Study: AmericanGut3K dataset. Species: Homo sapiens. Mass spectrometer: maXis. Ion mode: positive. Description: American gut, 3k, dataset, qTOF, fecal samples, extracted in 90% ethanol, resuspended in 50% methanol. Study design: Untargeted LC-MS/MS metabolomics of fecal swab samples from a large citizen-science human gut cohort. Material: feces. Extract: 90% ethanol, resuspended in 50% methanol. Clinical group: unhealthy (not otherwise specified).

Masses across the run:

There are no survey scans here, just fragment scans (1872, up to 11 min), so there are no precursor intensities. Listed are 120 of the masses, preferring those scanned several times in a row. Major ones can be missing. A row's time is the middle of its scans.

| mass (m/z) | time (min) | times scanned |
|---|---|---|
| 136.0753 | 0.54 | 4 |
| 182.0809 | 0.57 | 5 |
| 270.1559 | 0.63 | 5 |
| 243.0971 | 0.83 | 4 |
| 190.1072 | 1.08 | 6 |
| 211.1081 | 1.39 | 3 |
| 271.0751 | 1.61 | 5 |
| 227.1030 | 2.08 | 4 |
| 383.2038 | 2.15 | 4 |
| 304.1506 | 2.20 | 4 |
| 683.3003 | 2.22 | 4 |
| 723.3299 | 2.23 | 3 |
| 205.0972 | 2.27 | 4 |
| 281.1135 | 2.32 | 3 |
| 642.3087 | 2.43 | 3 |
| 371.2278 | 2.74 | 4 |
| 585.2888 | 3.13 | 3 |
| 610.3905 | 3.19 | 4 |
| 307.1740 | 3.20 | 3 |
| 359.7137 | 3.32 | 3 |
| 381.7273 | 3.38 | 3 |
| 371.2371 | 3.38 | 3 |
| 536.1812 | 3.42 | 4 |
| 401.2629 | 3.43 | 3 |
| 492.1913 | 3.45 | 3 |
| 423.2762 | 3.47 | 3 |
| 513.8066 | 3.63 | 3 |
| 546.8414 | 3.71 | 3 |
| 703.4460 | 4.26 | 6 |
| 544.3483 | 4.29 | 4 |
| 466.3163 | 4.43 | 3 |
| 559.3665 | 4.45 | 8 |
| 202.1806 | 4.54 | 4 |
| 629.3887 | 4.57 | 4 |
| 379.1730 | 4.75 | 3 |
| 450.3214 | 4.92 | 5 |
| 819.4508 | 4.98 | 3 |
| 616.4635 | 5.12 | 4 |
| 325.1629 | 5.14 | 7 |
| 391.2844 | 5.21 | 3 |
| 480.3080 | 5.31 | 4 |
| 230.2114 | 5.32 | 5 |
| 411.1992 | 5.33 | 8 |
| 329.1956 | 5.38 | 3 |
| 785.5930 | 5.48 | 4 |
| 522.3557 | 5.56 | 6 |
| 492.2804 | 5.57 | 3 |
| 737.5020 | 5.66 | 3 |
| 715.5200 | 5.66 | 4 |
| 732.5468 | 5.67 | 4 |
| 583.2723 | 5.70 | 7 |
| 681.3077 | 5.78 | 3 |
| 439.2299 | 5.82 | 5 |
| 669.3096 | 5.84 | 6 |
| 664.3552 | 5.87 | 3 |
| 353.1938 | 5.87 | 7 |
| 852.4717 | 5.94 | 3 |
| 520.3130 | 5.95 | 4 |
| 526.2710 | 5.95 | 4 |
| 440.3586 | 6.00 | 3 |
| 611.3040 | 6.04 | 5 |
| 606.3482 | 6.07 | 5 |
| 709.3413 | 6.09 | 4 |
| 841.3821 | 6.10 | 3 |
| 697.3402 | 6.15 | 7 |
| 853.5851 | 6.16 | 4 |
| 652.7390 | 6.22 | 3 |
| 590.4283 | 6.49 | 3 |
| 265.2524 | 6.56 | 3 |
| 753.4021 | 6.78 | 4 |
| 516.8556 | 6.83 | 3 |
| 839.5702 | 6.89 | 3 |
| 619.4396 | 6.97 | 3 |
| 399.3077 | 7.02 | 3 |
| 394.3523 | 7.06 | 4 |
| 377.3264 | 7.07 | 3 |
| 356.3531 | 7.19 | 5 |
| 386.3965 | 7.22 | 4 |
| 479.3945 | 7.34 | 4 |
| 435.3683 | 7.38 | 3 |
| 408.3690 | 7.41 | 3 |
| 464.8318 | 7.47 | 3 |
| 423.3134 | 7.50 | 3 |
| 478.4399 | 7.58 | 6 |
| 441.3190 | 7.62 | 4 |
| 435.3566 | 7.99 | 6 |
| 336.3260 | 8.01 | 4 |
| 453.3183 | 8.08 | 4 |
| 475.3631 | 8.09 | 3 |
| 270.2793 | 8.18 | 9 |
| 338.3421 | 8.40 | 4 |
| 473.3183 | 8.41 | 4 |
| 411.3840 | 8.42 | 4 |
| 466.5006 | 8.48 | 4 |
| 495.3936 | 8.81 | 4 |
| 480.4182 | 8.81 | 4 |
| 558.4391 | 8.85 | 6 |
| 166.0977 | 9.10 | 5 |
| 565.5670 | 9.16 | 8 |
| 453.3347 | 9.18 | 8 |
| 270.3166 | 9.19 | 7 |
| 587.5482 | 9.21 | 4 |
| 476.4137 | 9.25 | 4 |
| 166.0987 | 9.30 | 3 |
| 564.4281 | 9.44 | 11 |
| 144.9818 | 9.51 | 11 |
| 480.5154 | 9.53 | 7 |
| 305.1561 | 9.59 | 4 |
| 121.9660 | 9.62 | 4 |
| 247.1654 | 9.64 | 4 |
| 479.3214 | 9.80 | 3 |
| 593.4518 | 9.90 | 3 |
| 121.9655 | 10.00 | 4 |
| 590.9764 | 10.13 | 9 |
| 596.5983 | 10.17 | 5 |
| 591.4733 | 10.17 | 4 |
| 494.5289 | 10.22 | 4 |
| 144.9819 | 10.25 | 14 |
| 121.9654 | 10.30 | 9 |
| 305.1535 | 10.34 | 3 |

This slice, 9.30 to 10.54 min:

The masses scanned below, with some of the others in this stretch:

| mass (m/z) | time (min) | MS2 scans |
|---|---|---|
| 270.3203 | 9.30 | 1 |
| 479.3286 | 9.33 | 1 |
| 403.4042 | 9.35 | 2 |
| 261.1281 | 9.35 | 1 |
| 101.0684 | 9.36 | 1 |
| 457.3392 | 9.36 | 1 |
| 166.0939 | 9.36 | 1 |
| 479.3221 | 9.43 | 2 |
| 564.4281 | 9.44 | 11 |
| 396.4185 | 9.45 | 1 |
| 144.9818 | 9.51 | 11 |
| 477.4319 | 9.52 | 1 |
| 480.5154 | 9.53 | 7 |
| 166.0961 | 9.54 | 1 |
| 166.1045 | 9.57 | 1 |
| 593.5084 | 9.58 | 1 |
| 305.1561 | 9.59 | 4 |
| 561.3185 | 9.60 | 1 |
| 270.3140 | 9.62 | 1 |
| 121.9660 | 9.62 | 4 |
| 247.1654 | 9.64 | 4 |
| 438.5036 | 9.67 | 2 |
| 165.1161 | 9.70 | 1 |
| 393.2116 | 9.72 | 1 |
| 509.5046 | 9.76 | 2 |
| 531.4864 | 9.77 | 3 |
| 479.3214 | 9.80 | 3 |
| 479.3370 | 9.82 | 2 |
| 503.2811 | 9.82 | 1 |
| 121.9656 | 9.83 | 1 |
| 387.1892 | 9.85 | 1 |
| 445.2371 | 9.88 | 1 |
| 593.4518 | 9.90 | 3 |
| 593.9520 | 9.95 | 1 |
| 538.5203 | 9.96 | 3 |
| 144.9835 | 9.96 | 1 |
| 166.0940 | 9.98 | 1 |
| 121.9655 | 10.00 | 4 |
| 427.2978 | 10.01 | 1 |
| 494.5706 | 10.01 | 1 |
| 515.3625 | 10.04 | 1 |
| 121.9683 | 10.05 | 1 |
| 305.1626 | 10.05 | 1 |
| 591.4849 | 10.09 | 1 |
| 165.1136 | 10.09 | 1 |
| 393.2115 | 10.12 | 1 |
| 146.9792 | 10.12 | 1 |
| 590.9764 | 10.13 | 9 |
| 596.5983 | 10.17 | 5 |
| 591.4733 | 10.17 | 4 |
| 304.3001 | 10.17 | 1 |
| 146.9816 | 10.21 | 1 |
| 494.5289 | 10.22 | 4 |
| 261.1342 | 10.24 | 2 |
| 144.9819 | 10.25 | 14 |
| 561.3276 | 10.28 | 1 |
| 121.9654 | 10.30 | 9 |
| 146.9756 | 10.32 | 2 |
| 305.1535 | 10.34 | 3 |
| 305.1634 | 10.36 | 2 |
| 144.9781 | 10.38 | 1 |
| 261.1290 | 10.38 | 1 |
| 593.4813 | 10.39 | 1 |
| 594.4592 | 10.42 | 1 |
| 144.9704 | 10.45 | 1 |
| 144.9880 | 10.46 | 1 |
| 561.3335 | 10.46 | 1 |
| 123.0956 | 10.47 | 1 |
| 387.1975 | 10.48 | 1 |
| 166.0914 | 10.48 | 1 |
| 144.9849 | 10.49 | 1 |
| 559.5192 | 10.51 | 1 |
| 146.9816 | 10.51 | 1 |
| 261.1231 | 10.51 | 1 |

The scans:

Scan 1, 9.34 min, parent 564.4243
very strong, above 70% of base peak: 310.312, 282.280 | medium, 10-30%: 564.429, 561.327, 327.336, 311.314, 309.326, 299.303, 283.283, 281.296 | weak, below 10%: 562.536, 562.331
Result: Tentative composition C33H58NO6+.
Peaks: m/z 282.280 C18H36NO+ | m/z 310.312 C20H40NO+ | m/z 564.429 C33H58NO6+ precursor

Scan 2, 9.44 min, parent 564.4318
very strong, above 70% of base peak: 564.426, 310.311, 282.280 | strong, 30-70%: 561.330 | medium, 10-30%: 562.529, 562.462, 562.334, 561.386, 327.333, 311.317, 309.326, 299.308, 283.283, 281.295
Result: Unknown.

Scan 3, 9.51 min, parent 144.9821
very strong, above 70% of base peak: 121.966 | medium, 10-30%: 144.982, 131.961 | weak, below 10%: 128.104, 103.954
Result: Tentative composition C2H7ClO3P+. This scan alone may not settle the call. Much of the strong signal is not assigned to this ion.

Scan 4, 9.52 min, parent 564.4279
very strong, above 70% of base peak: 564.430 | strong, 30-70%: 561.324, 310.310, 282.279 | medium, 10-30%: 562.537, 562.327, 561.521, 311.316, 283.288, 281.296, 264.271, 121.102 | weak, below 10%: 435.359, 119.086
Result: Small ions: 121.102 C9H13+, 119.086 C9H11+.

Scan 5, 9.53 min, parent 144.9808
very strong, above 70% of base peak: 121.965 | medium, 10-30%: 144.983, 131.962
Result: Likely inorganic or metal-containing ion.

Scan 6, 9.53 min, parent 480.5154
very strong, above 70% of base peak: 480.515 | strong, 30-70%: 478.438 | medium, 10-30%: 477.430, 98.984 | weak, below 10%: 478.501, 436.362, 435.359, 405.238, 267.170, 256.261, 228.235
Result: Tentative composition C32H66NO+.

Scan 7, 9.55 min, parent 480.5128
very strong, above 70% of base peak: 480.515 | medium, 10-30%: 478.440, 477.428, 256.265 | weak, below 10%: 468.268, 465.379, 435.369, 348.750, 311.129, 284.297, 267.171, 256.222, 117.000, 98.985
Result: Tentative composition C32H66NO+.

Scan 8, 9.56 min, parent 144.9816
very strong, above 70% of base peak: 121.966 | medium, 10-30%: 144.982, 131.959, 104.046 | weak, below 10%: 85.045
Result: Likely inorganic or metal-containing ion.

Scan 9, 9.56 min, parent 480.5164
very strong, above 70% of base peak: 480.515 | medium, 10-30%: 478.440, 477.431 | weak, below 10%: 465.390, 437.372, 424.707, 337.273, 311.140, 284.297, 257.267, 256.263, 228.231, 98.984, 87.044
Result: Tentative composition C32H66NO+.

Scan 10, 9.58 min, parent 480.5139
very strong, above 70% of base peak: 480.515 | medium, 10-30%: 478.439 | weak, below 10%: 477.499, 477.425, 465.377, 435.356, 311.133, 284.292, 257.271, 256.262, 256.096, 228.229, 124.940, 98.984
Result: Tentative composition C32H66NO+.

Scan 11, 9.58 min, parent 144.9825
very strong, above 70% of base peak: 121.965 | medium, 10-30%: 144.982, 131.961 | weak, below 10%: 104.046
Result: Likely inorganic or metal-containing ion.

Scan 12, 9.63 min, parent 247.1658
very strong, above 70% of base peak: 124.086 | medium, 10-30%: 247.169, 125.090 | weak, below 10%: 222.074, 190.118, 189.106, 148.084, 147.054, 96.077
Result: The ion is C12H19N6+. This scan alone may not settle the call.
Peaks: m/z 124.086 C6H10N3+ | m/z 247.169 C12H19N6+ precursor

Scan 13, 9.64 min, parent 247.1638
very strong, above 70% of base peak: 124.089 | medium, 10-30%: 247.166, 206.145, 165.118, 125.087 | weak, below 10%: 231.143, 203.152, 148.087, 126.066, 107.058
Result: Tentative composition C11H23N2O4+. This scan alone may not settle the call.

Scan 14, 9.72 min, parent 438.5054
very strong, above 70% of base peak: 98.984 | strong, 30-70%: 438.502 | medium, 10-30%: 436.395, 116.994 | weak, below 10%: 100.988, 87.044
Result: Likely inorganic or metal-containing ion.

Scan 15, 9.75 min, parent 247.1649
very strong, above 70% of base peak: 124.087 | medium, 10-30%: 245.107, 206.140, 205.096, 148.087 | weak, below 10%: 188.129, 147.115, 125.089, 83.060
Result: Tentative composition C12H19N6+. This scan alone may not settle the call.
Peaks: m/z 83.060 C4H7N2+ | m/z 124.087 C6H10N3+ | m/z 148.087 C8H10N3+ loss of C4H9N3 | m/z 206.140 C10H16N5+ loss of C2H3N

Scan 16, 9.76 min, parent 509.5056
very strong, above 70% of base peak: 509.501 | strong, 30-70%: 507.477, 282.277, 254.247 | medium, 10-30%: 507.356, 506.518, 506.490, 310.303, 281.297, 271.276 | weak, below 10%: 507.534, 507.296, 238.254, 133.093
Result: Tentative composition C32H65N2O2+. This scan alone may not settle the call.

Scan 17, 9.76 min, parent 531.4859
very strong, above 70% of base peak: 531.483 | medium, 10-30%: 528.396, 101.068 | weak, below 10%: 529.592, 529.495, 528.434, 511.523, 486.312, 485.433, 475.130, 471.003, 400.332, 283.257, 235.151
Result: Tentative composition C32H64N2NaO2+. This ion alone may not settle the call.

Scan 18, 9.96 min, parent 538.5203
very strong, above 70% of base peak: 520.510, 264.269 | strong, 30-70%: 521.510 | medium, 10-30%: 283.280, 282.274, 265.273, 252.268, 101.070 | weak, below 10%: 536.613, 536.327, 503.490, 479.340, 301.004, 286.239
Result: C34H68NO3+; most likely C34H67NO3 as [M+H]+. No structure assigned. This scan alone may not settle the call.
Peaks: m/z 252.268 C17H34N+ | m/z 264.269 C18H34N+ | m/z 520.510 C34H66NO2+ loss of H2O

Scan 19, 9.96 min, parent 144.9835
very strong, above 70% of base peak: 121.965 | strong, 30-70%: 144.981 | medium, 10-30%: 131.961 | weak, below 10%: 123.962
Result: Tentative composition C5H2N2NaS+. The call may need more than this one scan. Much of the strong signal is not assigned to this ion.

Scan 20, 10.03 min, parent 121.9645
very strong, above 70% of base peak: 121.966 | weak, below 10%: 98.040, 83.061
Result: Likely inorganic or metal-containing ion. This scan alone may not settle the call.

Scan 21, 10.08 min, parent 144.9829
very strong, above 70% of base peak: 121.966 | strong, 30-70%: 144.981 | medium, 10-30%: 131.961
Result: Likely inorganic or metal-containing ion.

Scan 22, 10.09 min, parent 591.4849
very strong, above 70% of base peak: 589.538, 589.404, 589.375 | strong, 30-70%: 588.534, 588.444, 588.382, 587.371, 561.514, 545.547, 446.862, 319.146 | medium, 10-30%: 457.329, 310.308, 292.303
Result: No confident match or formula.

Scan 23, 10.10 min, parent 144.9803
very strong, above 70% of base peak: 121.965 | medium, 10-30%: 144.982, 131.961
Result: Likely inorganic or metal-containing ion.

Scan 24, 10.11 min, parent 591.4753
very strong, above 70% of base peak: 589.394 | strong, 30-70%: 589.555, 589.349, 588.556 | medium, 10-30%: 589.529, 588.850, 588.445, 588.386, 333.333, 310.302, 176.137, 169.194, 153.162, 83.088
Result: Small ions: 169.194 C12H25+.

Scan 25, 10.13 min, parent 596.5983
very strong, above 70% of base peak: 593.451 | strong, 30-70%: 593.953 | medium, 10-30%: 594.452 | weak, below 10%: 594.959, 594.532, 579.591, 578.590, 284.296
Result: Tentative composition C38H78NO3+. Much of the strong signal is not assigned to this ion.

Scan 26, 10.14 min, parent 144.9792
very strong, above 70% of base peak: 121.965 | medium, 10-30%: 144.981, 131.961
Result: Likely inorganic or metal-containing ion. This scan alone may not settle the call.

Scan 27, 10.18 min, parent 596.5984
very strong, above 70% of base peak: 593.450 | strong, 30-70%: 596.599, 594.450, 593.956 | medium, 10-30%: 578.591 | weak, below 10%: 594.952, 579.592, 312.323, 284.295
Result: Tentative composition C38H78NO3+. Much of the strong signal is not assigned to this ion.

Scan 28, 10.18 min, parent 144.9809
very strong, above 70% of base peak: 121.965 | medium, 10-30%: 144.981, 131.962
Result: Likely inorganic or metal-containing ion.

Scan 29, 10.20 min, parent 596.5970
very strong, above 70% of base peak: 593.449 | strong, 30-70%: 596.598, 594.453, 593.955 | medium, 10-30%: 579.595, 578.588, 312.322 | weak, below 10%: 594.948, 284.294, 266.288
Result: Tentative composition C38H78NO3+. Much of the strong signal is not assigned to this ion.

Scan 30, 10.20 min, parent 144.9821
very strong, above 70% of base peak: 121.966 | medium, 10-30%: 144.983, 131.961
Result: Likely inorganic or metal-containing ion.

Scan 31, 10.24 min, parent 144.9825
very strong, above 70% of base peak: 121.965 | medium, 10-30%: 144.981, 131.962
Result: Likely inorganic or metal-containing ion.

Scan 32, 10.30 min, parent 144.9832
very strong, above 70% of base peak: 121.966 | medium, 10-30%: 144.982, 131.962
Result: Tentative composition C5H2N2NaS+. The call may need more than this one scan. Much of the strong signal is not assigned to this ion.

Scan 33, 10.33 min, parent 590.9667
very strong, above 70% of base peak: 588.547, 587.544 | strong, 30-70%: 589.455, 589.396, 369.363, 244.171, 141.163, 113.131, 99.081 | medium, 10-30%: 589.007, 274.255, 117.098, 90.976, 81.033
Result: Small ions: 141.163 C10H21+, 99.081 C6H11O+.

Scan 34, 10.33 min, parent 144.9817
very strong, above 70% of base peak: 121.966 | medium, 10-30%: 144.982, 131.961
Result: Likely inorganic or metal-containing ion.

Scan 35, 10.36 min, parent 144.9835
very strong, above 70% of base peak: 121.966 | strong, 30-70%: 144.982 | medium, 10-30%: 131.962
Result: Likely inorganic or metal-containing ion.

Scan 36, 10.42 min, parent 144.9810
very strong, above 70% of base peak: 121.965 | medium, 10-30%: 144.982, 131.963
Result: Likely inorganic or metal-containing ion.

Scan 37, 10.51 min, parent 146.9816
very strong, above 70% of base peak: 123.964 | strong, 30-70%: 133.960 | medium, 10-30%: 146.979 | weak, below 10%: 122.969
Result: Likely inorganic or metal-containing ion.

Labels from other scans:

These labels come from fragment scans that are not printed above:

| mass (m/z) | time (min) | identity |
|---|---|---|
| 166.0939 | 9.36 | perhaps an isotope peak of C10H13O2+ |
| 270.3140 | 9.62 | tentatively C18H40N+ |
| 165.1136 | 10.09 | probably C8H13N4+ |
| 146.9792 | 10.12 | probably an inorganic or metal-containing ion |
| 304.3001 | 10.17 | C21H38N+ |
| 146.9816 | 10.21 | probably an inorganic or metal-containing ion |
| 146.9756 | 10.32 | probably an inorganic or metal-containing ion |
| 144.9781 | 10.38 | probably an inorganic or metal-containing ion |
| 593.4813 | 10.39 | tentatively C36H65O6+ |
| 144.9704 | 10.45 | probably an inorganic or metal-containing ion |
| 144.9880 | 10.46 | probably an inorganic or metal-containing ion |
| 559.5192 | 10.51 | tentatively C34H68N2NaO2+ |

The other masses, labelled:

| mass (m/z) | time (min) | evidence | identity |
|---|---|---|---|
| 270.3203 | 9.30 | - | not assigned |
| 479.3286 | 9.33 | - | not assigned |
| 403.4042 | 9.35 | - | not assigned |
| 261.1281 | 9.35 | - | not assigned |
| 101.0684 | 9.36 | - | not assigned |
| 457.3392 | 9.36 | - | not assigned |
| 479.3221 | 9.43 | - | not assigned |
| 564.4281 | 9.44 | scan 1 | tentatively C33H58NO6+ |
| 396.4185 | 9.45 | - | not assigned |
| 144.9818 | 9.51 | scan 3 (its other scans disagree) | tentatively C2H7ClO3P+ (the spectrum may be mixed) |
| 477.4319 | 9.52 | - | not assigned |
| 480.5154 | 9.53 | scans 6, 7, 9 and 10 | tentatively C32H66NO+ |
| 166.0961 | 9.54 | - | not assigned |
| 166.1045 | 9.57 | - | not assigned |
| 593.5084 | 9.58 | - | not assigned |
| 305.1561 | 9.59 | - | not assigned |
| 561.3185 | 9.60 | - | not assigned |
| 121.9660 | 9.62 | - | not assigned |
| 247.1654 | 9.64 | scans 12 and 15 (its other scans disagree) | probably C12H19N6+ |
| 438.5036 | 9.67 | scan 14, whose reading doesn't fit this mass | not assigned |
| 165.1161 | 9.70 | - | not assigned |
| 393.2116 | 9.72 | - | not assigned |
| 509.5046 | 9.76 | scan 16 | tentatively C32H65N2O2+ |
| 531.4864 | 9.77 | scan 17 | tentatively C32H64N2NaO2+ |
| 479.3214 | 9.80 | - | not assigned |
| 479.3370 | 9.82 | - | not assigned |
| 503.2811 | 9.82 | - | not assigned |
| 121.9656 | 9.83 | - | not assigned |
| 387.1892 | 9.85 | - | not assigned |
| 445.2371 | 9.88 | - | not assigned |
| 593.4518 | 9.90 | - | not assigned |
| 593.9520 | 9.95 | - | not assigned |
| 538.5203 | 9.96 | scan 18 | probably C34H67NO3 [M+H]+ |
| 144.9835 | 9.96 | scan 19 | tentatively C5H2N2NaS+ (the spectrum may be mixed) |
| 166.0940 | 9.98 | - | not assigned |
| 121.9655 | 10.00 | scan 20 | probably an inorganic or metal-containing ion |
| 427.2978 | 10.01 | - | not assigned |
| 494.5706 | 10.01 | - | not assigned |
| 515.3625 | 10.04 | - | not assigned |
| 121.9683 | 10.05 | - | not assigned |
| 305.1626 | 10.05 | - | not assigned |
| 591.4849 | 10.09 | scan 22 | not assigned |
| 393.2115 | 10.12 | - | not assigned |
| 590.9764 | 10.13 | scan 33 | not assigned |
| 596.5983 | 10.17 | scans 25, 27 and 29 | tentatively C38H78NO3+ (the spectrum may be mixed) |
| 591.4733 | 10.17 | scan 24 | not assigned |
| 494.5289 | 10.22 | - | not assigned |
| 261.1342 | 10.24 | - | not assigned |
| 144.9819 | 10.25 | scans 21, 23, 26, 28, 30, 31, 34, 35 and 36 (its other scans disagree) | probably an inorganic or metal-containing ion |
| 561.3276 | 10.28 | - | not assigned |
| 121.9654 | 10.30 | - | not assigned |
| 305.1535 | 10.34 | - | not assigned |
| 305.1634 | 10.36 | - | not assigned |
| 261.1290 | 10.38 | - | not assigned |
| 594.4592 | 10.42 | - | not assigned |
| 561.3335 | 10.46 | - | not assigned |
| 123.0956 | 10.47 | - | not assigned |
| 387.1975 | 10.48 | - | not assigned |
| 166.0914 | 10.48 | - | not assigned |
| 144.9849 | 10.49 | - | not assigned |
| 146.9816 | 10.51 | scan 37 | probably an inorganic or metal-containing ion |
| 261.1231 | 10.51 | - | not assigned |